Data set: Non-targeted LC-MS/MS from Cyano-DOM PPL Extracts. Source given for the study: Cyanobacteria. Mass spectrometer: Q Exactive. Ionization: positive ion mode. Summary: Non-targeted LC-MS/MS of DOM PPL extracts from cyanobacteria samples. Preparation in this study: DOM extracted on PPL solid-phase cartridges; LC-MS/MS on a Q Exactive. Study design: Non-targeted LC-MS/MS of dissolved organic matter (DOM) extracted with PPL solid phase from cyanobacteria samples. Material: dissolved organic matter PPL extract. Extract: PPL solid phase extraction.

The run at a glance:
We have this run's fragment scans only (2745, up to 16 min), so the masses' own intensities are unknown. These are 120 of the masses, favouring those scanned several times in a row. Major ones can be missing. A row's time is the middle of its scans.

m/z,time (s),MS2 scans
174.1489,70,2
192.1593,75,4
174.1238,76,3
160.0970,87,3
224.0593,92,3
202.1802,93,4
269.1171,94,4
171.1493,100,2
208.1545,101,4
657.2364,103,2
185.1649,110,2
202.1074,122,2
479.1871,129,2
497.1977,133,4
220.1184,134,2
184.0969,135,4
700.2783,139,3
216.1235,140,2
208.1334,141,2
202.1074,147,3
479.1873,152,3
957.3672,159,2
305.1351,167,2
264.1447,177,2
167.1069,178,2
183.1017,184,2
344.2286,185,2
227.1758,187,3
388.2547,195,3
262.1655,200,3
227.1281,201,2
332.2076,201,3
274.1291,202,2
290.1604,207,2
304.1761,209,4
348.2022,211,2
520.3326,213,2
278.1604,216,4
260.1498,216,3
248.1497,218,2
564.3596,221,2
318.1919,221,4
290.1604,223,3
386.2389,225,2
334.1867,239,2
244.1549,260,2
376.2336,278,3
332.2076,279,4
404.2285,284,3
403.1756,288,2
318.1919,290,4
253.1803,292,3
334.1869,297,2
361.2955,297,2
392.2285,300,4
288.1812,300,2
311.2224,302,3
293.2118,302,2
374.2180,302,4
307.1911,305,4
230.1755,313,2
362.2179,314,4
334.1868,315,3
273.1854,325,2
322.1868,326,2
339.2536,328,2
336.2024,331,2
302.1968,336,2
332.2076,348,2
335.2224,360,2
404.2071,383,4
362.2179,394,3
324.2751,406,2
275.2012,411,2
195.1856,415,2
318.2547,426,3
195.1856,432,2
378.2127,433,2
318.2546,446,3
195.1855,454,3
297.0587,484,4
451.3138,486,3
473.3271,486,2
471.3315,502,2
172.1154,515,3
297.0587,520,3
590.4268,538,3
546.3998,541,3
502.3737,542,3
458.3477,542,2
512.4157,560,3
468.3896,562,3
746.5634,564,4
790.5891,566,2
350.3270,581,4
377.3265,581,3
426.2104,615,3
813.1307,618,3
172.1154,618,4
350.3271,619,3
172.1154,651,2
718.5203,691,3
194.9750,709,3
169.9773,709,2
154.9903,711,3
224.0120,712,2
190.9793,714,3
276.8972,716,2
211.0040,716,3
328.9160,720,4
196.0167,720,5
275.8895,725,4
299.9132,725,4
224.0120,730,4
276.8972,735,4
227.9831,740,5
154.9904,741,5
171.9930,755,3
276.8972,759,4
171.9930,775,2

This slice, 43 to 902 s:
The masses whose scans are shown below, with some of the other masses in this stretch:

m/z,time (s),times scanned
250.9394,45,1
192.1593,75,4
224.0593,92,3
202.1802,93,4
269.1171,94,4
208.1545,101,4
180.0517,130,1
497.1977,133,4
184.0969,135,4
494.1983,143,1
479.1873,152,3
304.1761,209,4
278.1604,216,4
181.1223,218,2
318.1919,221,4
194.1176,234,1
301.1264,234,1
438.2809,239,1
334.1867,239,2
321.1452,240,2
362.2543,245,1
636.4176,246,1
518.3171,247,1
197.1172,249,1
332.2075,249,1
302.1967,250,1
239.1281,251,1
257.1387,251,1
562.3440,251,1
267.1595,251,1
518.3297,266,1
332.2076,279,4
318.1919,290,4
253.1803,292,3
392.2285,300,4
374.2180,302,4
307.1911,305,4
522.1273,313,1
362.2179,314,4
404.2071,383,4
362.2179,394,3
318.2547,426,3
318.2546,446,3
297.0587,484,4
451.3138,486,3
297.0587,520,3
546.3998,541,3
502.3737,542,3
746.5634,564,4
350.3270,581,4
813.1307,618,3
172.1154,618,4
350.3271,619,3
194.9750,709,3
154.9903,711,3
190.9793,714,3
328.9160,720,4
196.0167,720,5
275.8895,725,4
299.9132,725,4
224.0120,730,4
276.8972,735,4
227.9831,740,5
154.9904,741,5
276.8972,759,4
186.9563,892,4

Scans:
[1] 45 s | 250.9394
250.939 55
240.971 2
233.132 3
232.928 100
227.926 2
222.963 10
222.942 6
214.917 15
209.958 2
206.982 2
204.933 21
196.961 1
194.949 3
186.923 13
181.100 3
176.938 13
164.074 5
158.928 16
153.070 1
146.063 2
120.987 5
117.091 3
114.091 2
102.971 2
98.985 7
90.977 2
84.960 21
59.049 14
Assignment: Likely inorganic or metal-containing ion. (p = 0.80)

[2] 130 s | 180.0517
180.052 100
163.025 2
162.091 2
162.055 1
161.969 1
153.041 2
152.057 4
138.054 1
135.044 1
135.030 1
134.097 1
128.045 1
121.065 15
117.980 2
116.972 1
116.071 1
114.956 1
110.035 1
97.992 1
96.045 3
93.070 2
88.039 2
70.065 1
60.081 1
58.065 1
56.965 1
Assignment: Likely formula C6H5N5O2 ([M+H]+, ion C6H6N5O2+).

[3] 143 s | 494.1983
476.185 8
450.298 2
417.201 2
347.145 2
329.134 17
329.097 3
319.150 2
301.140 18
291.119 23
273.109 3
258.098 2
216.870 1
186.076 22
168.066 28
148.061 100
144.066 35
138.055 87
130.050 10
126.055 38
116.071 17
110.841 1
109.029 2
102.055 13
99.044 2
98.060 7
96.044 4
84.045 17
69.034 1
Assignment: [M+H]+ of C19H31N3O12; a weak lead is CC(=O)NC1C(O)OC(CO)C(O)C1OC(C)C(=O)NC(C)C(=O)NC(CCC(=O)O)C(=O)O or something close to it. (p = 0.59).
Peak assignments:
- 476.185 = C19H30N3O11+ (loss of H2O)
- 329.134 = C14H21N2O7+ (loss of C5H11NO5)
- 301.140 = C13H21N2O6+ (loss of C6H11NO6)
- 291.119 = C11H19N2O7+
- 186.076 = C8H12NO4+
- 168.066 = C8H10NO3+
- 148.061 = C5H10NO4+
- 144.066 = C6H10NO3+
- 138.055 = C7H8NO2+
- 130.050 = C5H8NO3+
- 126.055 = C6H8NO2+
- 116.071 = C5H10NO2+
- 102.055 = C4H8NO2+
- 98.060 = C5H8NO+
- 96.044 = C5H6NO+
- 84.045 = C4H6NO+

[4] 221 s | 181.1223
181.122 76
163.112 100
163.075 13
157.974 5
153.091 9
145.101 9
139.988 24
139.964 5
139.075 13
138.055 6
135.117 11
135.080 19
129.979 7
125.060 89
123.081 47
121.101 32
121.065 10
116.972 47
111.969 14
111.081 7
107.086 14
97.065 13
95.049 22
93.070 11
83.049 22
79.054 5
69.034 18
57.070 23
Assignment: Likely formula C11H16O2 ([M+H]+, ion C11H17O2+). (p = 0.90).
Peak assignments:
- 181.122 = C11H17O2+ (precursor)
- 163.112 = C11H15O+ (loss of H2O)
- 153.091 = C9H13O2+ (loss of C2H4)
- 145.101 = C11H13+ (loss of 2 H2O)
- 139.075 = C8H11O2+ (loss of C3H6)
- 135.117 = C10H15+ (loss of CH2O2)
- 135.080 = C9H11O+ (loss of C2H6O)
- 125.060 = C7H9O2+ (loss of C4H8)
- 123.081 = C8H11O+ (loss of C3H6O)
- 121.101 = C9H13+ (loss of C2H4O2)
- 121.065 = C8H9O+ (loss of C3H8O)
- 111.081 = C7H11O+ (loss of C4H6O)
- 107.086 = C8H11+ (loss of C3H6O2)
- 97.065 = C6H9O+ (loss of C5H8O)
- 95.049 = C6H7O+ (loss of C5H10O)
- 93.070 = C7H9+ (loss of C4H8O2)
- 83.049 = C5H7O+ (loss of C6H10O)
- 79.054 = C6H7+ (loss of C5H10O2)
- 69.034 = C4H5O+ (loss of C7H12O)
- 57.070 = C4H9+ (loss of C7H8O2)

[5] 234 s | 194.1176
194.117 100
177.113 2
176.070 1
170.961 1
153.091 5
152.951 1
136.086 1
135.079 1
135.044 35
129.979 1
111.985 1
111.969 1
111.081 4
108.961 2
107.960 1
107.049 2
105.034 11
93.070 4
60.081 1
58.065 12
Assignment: [M]+ of C11H16NO2; a weak lead is (4-carboxyphenyl)methyl-trimethylazanium, C[N+](C)(C)Cc1ccc(C(=O)O)cc1 or something close to it. (p = 0.51).
Candidates for C11H16NO2 [M]+, with the chance of each:
- (4-carboxyphenyl)methyl-trimethylazanium, C[N+](C)(C)Cc1ccc(C(=O)O)cc1: 0.33
- (3-carboxyphenyl)methyl-trimethylazanium, C[N+](C)(C)Cc1cccc(C(=O)O)c1: 0.06
- something else: 0.61
Peak assignments:
- 194.117 = C11H16NO2+ (precursor)
- 153.091 = C9H13O2+ (loss of C2H3N)
- 135.044 = C8H7O2+ (loss of C3H9N)
- 111.081 = C7H11O+ (loss of C4H5NO)
- 107.049 = C7H7O+ (loss of C4H9NO)
- 105.034 = C7H5O+ (loss of C4H11NO)
- 93.070 = C7H9+ (loss of C4H7NO2)
- 58.065 = C3H8N+ (loss of C8H8O2)

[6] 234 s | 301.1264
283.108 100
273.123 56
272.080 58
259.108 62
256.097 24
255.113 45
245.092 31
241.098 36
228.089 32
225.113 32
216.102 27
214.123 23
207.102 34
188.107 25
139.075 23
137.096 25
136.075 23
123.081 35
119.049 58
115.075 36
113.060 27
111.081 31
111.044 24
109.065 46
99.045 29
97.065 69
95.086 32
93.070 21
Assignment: By mass alone: 123.081 C8H11O+, 115.075 C6H11O2+, 113.060 C6H9O2+, 111.081 C7H11O+, 111.044 C6H7O2+, 109.065 C7H9O+, 99.045 C5H7O2+, 97.065 C6H9O+, 95.086 C7H11+, 93.070 C7H9+. No formula scored well. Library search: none.

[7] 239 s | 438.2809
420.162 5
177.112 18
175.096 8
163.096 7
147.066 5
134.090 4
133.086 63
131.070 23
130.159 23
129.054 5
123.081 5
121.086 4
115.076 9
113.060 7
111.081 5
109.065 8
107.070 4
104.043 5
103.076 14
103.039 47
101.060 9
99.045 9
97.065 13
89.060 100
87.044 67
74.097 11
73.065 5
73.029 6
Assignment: By mass alone: 131.070 C6H11O3+, 130.159 C8H20N+, 123.081 C8H11O+, 115.076 C6H11O2+, 113.060 C6H9O2+, 103.076 C5H11O2+, 103.039 C4H7O3+, 101.060 C5H9O2+, 99.045 C5H7O2+, 97.065 C6H9O+, 89.060 C4H9O2+, 87.044 C4H7O2+, 74.097 C4H12N+, 73.029 C3H5O2+. Formula candidates: C19H40N3O8+, score 0.12. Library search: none.

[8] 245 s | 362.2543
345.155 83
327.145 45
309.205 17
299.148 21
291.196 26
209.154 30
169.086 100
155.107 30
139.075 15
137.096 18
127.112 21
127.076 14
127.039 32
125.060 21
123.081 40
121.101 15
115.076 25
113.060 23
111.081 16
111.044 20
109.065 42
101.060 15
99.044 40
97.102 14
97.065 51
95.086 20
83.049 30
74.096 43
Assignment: The ion is C18H36NO6+. (p = 0.98).
Peak assignments:
- 309.205 = C18H29O4+ (loss of 2 H2O + NH3)
- 291.196 = C18H27O3+
- 169.086 = C9H13O3+
- 155.107 = C9H15O2+
- 139.075 = C8H11O2+
- 137.096 = C9H13O+
- 127.112 = C8H15O+
- 127.076 = C7H11O2+
- 127.039 = C6H7O3+
- 125.060 = C7H9O2+
- 123.081 = C8H11O+
- 121.101 = C9H13+
- 115.076 = C6H11O2+
- 113.060 = C6H9O2+
- 111.081 = C7H11O+
- 111.044 = C6H7O2+
- 109.065 = C7H9O+
- 101.060 = C5H9O2+
- 99.044 = C5H7O2+
- 97.102 = C7H13+
- 97.065 = C6H9O+
- 95.086 = C7H11+
- 83.049 = C5H7O+

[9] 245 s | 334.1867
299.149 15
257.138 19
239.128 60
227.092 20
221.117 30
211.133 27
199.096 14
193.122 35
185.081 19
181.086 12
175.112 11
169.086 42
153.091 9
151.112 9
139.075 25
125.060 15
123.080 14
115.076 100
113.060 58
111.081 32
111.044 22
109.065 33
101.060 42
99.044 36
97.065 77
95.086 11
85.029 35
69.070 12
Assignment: Likely formula C15H24O7 ([M+NH4]+, ion C15H28NO7+). (p = 0.97).
Peak assignments:
- 299.149 = C15H23O6+ (loss of H2O + NH3)
- 257.138 = C13H21O5+ (loss of C2H7NO2)
- 239.128 = C13H19O4+
- 221.117 = C13H17O3+
- 211.133 = C12H19O3+ (loss of C3H9NO4)
- 199.096 = C10H15O4+ (loss of C5H13NO3)
- 193.122 = C12H17O2+
- 185.081 = C9H13O4+ (loss of C6H15NO3)
- 181.086 = C10H13O3+
- 175.112 = C12H15O+
- 169.086 = C9H13O3+ (loss of C6H15NO4)
- 153.091 = C9H13O2+ (loss of C6H15NO5)
- 151.112 = C10H15O+ (loss of C5H13NO6)
- 139.075 = C8H11O2+ (loss of C7H17NO5)
- 125.060 = C7H9O2+
- 123.080 = C8H11O+
- 115.076 = C6H11O2+
- 113.060 = C6H9O2+
- 111.081 = C7H11O+
- 111.044 = C6H7O2+
- 109.065 = C7H9O+
- 101.060 = C5H9O2+
- 99.044 = C5H7O2+
- 97.065 = C6H9O+
- 95.086 = C7H11+
- 85.029 = C4H5O2+
- 69.070 = C5H9+

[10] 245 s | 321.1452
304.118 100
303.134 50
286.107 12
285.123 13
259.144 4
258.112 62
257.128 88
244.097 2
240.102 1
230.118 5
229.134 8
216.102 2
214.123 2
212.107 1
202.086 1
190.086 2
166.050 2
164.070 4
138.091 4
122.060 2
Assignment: The ion is C16H21N2O5+. (p = 1.00).
Peak assignments:
- 304.118 = C16H18NO5+ (loss of NH3)
- 303.134 = C16H19N2O4+ (loss of H2O)
- 286.107 = C16H16NO4+ (loss of H2O + NH3)
- 285.123 = C16H17N2O3+ (loss of 2 H2O)
- 259.144 = C15H19N2O2+ (loss of CH2O3)
- 258.112 = C15H16NO3+ (loss of CH5NO2)
- 257.128 = C15H17N2O2+ (loss of CH2O2 + H2O)
- 230.118 = C14H16NO2+ (loss of C2H5NO3)
- 229.134 = C14H17N2O+ (loss of C2H4O4)
- 164.070 = C9H10NO2+ (loss of C7H11NO3)
- 138.091 = C8H12NO+ (loss of C8H9NO4)

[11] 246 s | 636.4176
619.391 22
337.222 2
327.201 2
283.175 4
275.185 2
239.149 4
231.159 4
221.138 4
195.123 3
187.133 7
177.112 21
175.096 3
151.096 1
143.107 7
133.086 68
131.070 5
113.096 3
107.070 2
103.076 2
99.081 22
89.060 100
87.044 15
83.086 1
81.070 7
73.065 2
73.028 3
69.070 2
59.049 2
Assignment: Likely formula C28H58O14 ([M+NH4]+, ion C28H62NO14+). (p = 0.99).
Peak assignments:
- 619.391 = C28H59O14+ (loss of NH3)
- 283.175 = C12H27O7+
- 239.149 = C10H23O6+
- 187.133 = C10H19O3+
- 177.112 = C8H17O4+
- 143.107 = C8H15O2+
- 133.086 = C6H13O3+
- 131.070 = C6H11O3+
- 99.081 = C6H11O+
- 89.060 = C4H9O2+
- 87.044 = C4H7O2+
- 81.070 = C6H9+

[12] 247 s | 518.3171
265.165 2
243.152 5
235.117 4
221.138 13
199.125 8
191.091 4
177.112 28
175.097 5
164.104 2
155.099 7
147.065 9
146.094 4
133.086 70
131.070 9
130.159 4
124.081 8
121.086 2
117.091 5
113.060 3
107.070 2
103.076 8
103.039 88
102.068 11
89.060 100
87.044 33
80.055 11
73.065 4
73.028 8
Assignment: Likely formula C22H44O12 ([M+NH4]+, ion C22H48NO12+). (p = 0.91).
Candidates for C22H44O12 [M+NH4]+, with the chance of each:
- CCOC(=O)COCCOCCOCCOCCOCCOCCOCCOCCOCCO (in silico): 0.20
- COC(=O)CCOCCOCCOCCOCCOCCOCCOCCOCCOCCO: 0.03
- something else: 0.77
Peak assignments:
- 235.117 = C10H19O6+
- 221.138 = C10H21O5+
- 177.112 = C8H17O4+
- 175.097 = C8H15O4+
- 147.065 = C6H11O4+
- 133.086 = C6H13O3+
- 131.070 = C6H11O3+
- 117.091 = C6H13O2+
- 103.076 = C5H11O2+
- 103.039 = C4H7O3+
- 89.060 = C4H9O2+
- 87.044 = C4H7O2+
- 73.065 = C4H9O+
- 73.028 = C3H5O2+

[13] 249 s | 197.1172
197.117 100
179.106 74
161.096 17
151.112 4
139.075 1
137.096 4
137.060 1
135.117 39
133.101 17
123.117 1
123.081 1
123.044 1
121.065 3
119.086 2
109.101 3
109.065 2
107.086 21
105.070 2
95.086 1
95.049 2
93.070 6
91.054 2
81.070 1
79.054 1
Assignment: C11H16O3, seen as [M+H]+. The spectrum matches Loliolide, CC1(C)CC(O)CC2(C)OC(=O)C=C12 (MSI level 2).
Peak assignments:
- 197.117 = C11H17O3+ (precursor)
- 179.106 = C11H15O2+ (loss of H2O)
- 161.096 = C11H13O+ (loss of 2 H2O)
- 151.112 = C10H15O+ (loss of CH2O2)
- 137.096 = C9H13O+ (loss of C2H4O2)
- 137.060 = C8H9O2+ (loss of C3H8O)
- 135.117 = C10H15+ (loss of CH2O3)
- 133.101 = C10H13+ (loss of CH2O2 + H2O)
- 123.117 = C9H15+ (loss of C2H2O3)
- 123.081 = C8H11O+ (loss of C3H6O2)
- 123.044 = C7H7O2+ (loss of C4H10O)
- 121.065 = C8H9O+ (loss of C3H8O2)
- 119.086 = C9H11+ (loss of C2H6O3)
- 109.101 = C8H13+ (loss of C3H4O3)
- 109.065 = C7H9O+ (loss of C4H8O2)
- 107.086 = C8H11+ (loss of C3H6O3)
- 105.070 = C8H9+ (loss of C3H8O3)
- 95.086 = C7H11+ (loss of C4H6O3)
- 95.049 = C6H7O+ (loss of C5H10O2)
- 93.070 = C7H9+ (loss of C4H8O3)
- 91.054 = C7H7+ (loss of C4H10O3)
- 81.070 = C6H9+ (loss of C5H8O3)
- 79.054 = C6H7+ (loss of C5H10O3)

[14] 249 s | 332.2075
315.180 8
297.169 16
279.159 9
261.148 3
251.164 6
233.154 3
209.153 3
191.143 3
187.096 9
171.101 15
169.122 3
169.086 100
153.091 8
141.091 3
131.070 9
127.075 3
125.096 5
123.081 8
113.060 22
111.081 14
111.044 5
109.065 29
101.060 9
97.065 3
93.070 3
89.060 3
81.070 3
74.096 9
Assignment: The ion is C16H30NO6+. (p = 0.98).
Peak assignments:
- 315.180 = C16H27O6+ (loss of NH3)
- 297.169 = C16H25O5+ (loss of H2O + NH3)
- 279.159 = C16H23O4+ (loss of 2 H2O + NH3)
- 251.164 = C15H23O3+
- 187.096 = C9H15O4+ (loss of C7H15NO2)
- 171.101 = C9H15O3+ (loss of C7H15NO3)
- 169.086 = C9H13O3+ (loss of C7H17NO3)
- 153.091 = C9H13O2+ (loss of C7H17NO4)
- 131.070 = C6H11O3+
- 125.096 = C8H13O+
- 123.081 = C8H11O+
- 113.060 = C6H9O2+
- 111.081 = C7H11O+
- 111.044 = C6H7O2+
- 109.065 = C7H9O+
- 101.060 = C5H9O2+

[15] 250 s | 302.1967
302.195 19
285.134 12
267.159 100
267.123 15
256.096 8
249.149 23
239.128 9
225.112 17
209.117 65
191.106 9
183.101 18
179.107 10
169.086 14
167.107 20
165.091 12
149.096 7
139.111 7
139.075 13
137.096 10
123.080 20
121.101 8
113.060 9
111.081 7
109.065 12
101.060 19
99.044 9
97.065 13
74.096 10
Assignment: Likely formula C15H24O5 ([M+NH4]+, ion C15H28NO5+). (p = 0.93).
Peak assignments:
- 302.195 = C15H28NO5+ (precursor)
- 267.159 = C15H23O4+ (loss of H2O + NH3)
- 249.149 = C15H21O3+ (loss of 2 H2O + NH3)
- 239.128 = C13H19O4+
- 225.112 = C12H17O4+
- 209.117 = C12H17O3+
- 191.106 = C12H15O2+
- 183.101 = C10H15O3+ (loss of C5H13NO2)
- 169.086 = C9H13O3+ (loss of C6H15NO2)
- 167.107 = C10H15O2+ (loss of C5H13NO3)
- 165.091 = C10H13O2+
- 149.096 = C10H13O+
- 139.111 = C9H15O+ (loss of C6H13NO4)
- 139.075 = C8H11O2+ (loss of C7H17NO3)
- 137.096 = C9H13O+ (loss of C6H15NO4)
- 123.080 = C8H11O+ (loss of C7H17NO4)
- 121.101 = C9H13+ (loss of C6H15NO5)
- 113.060 = C6H9O2+ (loss of C9H19NO3)
- 111.081 = C7H11O+ (loss of C8H17NO4)
- 109.065 = C7H9O+ (loss of C8H19NO4)
- 101.060 = C5H9O2+
- 99.044 = C5H7O2+
- 97.065 = C6H9O+

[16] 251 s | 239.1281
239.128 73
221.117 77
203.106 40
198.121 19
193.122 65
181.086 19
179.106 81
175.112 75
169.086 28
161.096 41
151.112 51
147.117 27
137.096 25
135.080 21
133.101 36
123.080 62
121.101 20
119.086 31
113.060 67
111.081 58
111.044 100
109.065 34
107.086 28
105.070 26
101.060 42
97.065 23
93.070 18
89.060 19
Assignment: The ion is C13H19O4+. (p = 1.00).
Peak assignments:
- 239.128 = C13H19O4+ (precursor)
- 221.117 = C13H17O3+ (loss of H2O)
- 203.106 = C13H15O2+ (loss of 2 H2O)
- 193.122 = C12H17O2+ (loss of CH2O2)
- 181.086 = C10H13O3+ (loss of C3H6O)
- 179.106 = C11H15O2+ (loss of C2H4O2)
- 175.112 = C12H15O+ (loss of CH2O2 + H2O)
- 169.086 = C9H13O3+ (loss of C4H6O)
- 161.096 = C11H13O+ (loss of C2H6O3)
- 151.112 = C10H15O+ (loss of C3H4O3)
- 147.117 = C11H15+ (loss of C2H4O4)
- 137.096 = C9H13O+ (loss of C4H6O3)
- 135.080 = C9H11O+ (loss of C4H8O3)
- 133.101 = C10H13+ (loss of C3H6O4)
- 123.080 = C8H11O+ (loss of C5H8O3)
- 121.101 = C9H13+ (loss of C4H6O4)
- 119.086 = C9H11+ (loss of C4H8O4)
- 113.060 = C6H9O2+ (loss of C7H10O2)
- 111.081 = C7H11O+ (loss of C6H8O3)
- 111.044 = C6H7O2+ (loss of C7H12O2)
- 109.065 = C7H9O+ (loss of C6H10O3)
- 107.086 = C8H11+ (loss of C5H8O4)
- 105.070 = C8H9+ (loss of C5H10O4)
- 101.060 = C5H9O2+ (loss of C8H10O2)
- 97.065 = C6H9O+ (loss of C7H10O3)
- 93.070 = C7H9+ (loss of C6H10O4)
- 89.060 = C4H9O2+ (loss of C9H10O2)

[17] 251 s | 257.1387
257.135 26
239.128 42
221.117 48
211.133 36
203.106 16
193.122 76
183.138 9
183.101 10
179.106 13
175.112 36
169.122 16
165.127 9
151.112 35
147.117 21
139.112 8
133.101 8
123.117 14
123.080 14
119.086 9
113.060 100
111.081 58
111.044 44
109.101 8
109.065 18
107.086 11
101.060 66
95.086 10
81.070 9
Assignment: The ion is C13H21O5+. (p = 0.99).
Peak assignments:
- 239.128 = C13H19O4+ (loss of H2O)
- 221.117 = C13H17O3+ (loss of 2 H2O)
- 211.133 = C12H19O3+ (loss of CH2O2)
- 203.106 = C13H15O2+ (loss of 3 H2O)
- 193.122 = C12H17O2+ (loss of CH2O2 + H2O)
- 183.138 = C11H19O2+ (loss of C2H2O3)
- 183.101 = C10H15O3+ (loss of C3H6O2)
- 179.106 = C11H15O2+ (loss of C2H6O3)
- 175.112 = C12H15O+
- 169.122 = C10H17O2+ (loss of C3H4O3)
- 165.127 = C11H17O+ (loss of C2H4O4)
- 151.112 = C10H15O+ (loss of C3H6O4)
- 147.117 = C11H15+ (loss of C2H6O5)
- 139.112 = C9H15O+ (loss of C4H6O4)
- 133.101 = C10H13+ (loss of C3H8O5)
- 123.117 = C9H15+ (loss of C4H6O5)
- 123.080 = C8H11O+ (loss of C5H10O4)
- 119.086 = C9H11+ (loss of C4H10O5)
- 113.060 = C6H9O2+ (loss of C7H12O3)
- 111.081 = C7H11O+ (loss of C6H10O4)
- 111.044 = C6H7O2+ (loss of C7H14O3)
- 109.101 = C8H13+ (loss of C5H8O5)
- 109.065 = C7H9O+ (loss of C6H12O4)
- 107.086 = C8H11+ (loss of C5H10O5)
- 101.060 = C5H9O2+ (loss of C8H12O3)
- 95.086 = C7H11+ (loss of C6H10O5)
- 81.070 = C6H9+ (loss of C7H12O5)

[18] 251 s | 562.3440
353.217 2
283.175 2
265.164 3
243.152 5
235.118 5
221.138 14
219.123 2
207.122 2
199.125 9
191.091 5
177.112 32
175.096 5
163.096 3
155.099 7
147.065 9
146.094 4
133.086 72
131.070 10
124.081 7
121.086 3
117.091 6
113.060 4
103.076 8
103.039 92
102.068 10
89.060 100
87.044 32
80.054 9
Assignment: Likely formula C24H48O13 ([M+NH4]+, ion C24H52NO13+). (p = 0.98). Class: Carboxylic acids and derivatives.
Candidates for C24H48O13 [M+NH4]+, with the chance of each:
- CCOC(=O)COCCOCCOCCOCCOCCOCCOCCOCCOCCOCCO (in silico): 0.19
- COC(=O)CCOCCOCCOCCOCCOCCOCCOCCOCCOCCOCCO: 0.03
- something else: 0.78
Peak assignments:
- 235.118 = C10H19O6+
- 221.138 = C10H21O5+
- 191.091 = C8H15O5+
- 177.112 = C8H17O4+
- 175.096 = C8H15O4+
- 147.065 = C6H11O4+
- 133.086 = C6H13O3+
- 131.070 = C6H11O3+
- 117.091 = C6H13O2+
- 113.060 = C6H9O2+
- 103.076 = C5H11O2+
- 103.039 = C4H7O3+
- 89.060 = C4H9O2+
- 87.044 = C4H7O2+

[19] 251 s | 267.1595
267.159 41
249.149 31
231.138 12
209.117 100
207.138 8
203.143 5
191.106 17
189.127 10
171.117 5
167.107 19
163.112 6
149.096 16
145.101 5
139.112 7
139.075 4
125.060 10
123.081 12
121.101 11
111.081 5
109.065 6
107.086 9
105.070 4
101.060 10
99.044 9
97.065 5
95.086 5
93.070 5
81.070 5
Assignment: Comes out with scan 15, and the two masses fit one molecule, C15H24O5, as [M+NH4]+ there and [M+H-H2O]+ here. The ion is then C15H23O4+.
Peak assignments:
- 267.159 = C15H23O4+ (precursor)
- 249.149 = C15H21O3+ (loss of H2O)
- 231.138 = C15H19O2+ (loss of 2 H2O)
- 209.117 = C12H17O3+ (loss of C3H6O)
- 207.138 = C13H19O2+ (loss of C2H4O2)
- 203.143 = C14H19O+ (loss of CH2O2 + H2O)
- 191.106 = C12H15O2+ (loss of C3H8O2)
- 189.127 = C13H17O+ (loss of C2H6O3)
- 171.117 = C13H15+
- 167.107 = C10H15O2+ (loss of C5H8O2)
- 163.112 = C11H15O+ (loss of C4H8O3)
- 149.096 = C10H13O+ (loss of C5H10O3)
- 145.101 = C11H13+ (loss of C4H10O4)
- 139.112 = C9H15O+ (loss of C6H8O3)
- 139.075 = C8H11O2+ (loss of C7H12O2)
- 125.060 = C7H9O2+ (loss of C8H14O2)
- 123.081 = C8H11O+ (loss of C7H12O3)
- 121.101 = C9H13+ (loss of C6H10O4)
- 111.081 = C7H11O+ (loss of C8H12O3)
- 109.065 = C7H9O+ (loss of C8H14O3)
- 107.086 = C8H11+ (loss of C7H12O4)
- 105.070 = C8H9+ (loss of C7H14O4)
- 101.060 = C5H9O2+ (loss of C10H14O2)
- 99.044 = C5H7O2+ (loss of C10H16O2)
- 97.065 = C6H9O+ (loss of C9H14O3)
- 95.086 = C7H11+ (loss of C8H12O4)
- 93.070 = C7H9+ (loss of C8H14O4)
- 81.070 = C6H9+ (loss of C9H14O4)

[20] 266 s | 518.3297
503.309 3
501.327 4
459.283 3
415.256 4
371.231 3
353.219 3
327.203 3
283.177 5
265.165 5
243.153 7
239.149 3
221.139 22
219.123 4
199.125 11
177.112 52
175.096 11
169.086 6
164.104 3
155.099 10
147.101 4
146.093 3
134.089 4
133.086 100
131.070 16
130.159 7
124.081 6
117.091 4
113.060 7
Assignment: By mass alone: 130.159 C8H20N+, 113.060 C6H9O2+. No formula scored well. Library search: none.

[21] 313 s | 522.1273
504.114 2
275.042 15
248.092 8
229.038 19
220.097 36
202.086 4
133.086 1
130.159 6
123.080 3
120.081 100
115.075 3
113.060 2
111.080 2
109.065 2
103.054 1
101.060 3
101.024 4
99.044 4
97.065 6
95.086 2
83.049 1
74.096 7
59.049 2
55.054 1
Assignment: Formula candidates: C23H24NO13+, score 0.63. If C23H24NO13+: assigned ions: 248.092 C13H14NO4+, 220.097 C12H14NO3+, 120.081 C8H10N+, 99.044 C5H7O2+, 97.065 C6H9O+, 74.096 C4H12N+. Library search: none.

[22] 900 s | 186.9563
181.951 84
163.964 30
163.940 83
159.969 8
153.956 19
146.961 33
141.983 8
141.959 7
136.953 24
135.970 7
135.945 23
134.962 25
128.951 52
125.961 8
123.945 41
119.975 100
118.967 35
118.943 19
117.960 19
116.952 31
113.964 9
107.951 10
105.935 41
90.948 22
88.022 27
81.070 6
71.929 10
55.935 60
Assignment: Likely inorganic or metal-containing ion. (p = 0.80)

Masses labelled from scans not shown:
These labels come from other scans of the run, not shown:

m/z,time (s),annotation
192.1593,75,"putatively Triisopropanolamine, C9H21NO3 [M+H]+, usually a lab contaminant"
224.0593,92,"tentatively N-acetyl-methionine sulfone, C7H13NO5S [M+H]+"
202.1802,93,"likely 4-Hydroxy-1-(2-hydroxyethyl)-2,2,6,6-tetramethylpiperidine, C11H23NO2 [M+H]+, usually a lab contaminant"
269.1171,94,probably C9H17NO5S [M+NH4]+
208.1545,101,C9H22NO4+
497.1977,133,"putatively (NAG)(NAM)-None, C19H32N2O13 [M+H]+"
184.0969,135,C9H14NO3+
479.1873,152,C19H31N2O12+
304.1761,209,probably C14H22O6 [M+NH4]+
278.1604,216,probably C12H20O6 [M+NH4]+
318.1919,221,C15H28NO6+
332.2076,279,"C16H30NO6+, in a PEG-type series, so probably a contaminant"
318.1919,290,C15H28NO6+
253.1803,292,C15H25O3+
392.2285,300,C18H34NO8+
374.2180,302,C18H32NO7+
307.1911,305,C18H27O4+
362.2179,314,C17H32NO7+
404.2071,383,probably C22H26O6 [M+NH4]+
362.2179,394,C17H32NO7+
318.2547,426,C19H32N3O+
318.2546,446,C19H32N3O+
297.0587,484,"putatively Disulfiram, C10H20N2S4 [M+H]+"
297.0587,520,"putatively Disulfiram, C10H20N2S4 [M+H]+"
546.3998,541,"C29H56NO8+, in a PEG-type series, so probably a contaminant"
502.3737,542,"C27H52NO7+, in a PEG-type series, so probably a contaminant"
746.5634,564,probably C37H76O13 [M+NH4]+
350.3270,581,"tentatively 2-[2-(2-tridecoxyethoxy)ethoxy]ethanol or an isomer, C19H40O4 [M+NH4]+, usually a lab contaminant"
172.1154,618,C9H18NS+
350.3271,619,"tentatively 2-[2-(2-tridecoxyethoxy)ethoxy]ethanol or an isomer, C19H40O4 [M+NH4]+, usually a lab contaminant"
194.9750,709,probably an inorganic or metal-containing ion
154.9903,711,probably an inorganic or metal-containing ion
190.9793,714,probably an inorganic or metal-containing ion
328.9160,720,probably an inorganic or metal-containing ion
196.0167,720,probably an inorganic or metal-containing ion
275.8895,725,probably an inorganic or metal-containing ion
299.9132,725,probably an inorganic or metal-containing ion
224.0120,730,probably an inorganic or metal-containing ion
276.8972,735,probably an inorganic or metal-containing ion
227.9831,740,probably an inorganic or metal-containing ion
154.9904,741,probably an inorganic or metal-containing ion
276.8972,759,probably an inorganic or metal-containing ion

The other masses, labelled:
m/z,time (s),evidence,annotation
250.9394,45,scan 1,probably an inorganic or metal-containing ion
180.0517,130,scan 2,probably C6H5N5O2 [M+H]+
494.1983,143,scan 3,"tentatively CC(=O)NC1C(O)OC(CO)C(O)C1OC(C)C(=O)NC(C)C(=O)NC(CCC(=O)O)C(=O)O or an isomer, C19H31N3O12 [M+H]+"
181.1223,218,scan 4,probably C11H16O2 [M+H]+
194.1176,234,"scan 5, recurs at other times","tentatively (4-carboxyphenyl)methyl-trimethylazanium or an isomer, C11H16NO2 [M]+, usually a lab contaminant (perhaps background, or a peak's tail)"
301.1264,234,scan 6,no label
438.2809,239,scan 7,no label
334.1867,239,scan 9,probably C15H24O7 [M+NH4]+
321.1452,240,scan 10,C16H21N2O5+
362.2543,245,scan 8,C18H36NO6+
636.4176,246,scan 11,"probably C28H58O14 [M+NH4]+, in a PEG-type series, so probably a contaminant"
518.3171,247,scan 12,"probably C22H44O12 [M+NH4]+, in a PEG-type series, so probably a contaminant"
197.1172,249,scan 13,"putatively Loliolide, C11H16O3 [M+H]+"
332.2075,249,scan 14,"C16H30NO6+, in a PEG-type series, so probably a contaminant"
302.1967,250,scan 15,probably C15H24O5 [M+NH4]+
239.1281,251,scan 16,C13H19O4+
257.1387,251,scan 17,C13H21O5+
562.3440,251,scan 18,"probably C24H48O13 [M+NH4]+, in a PEG-type series, so probably a contaminant"
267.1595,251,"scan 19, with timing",probably [M+H-H2O]+ of the molecule that gives 302.1967 (C15H24O5)
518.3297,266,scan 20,no label
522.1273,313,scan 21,no label
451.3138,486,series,"probably a PEG-type polymer or detergent, in a series with steps of C2H4O"
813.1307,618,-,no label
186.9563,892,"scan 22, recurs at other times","probably an inorganic or metal-containing ion (perhaps background, or a peak's tail)"

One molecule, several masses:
- At 250 s, 2 masses probably come from one molecule, C15H24O5: 302.1967 [M+NH4]+ and 267.1595 [M+H-H2O]+.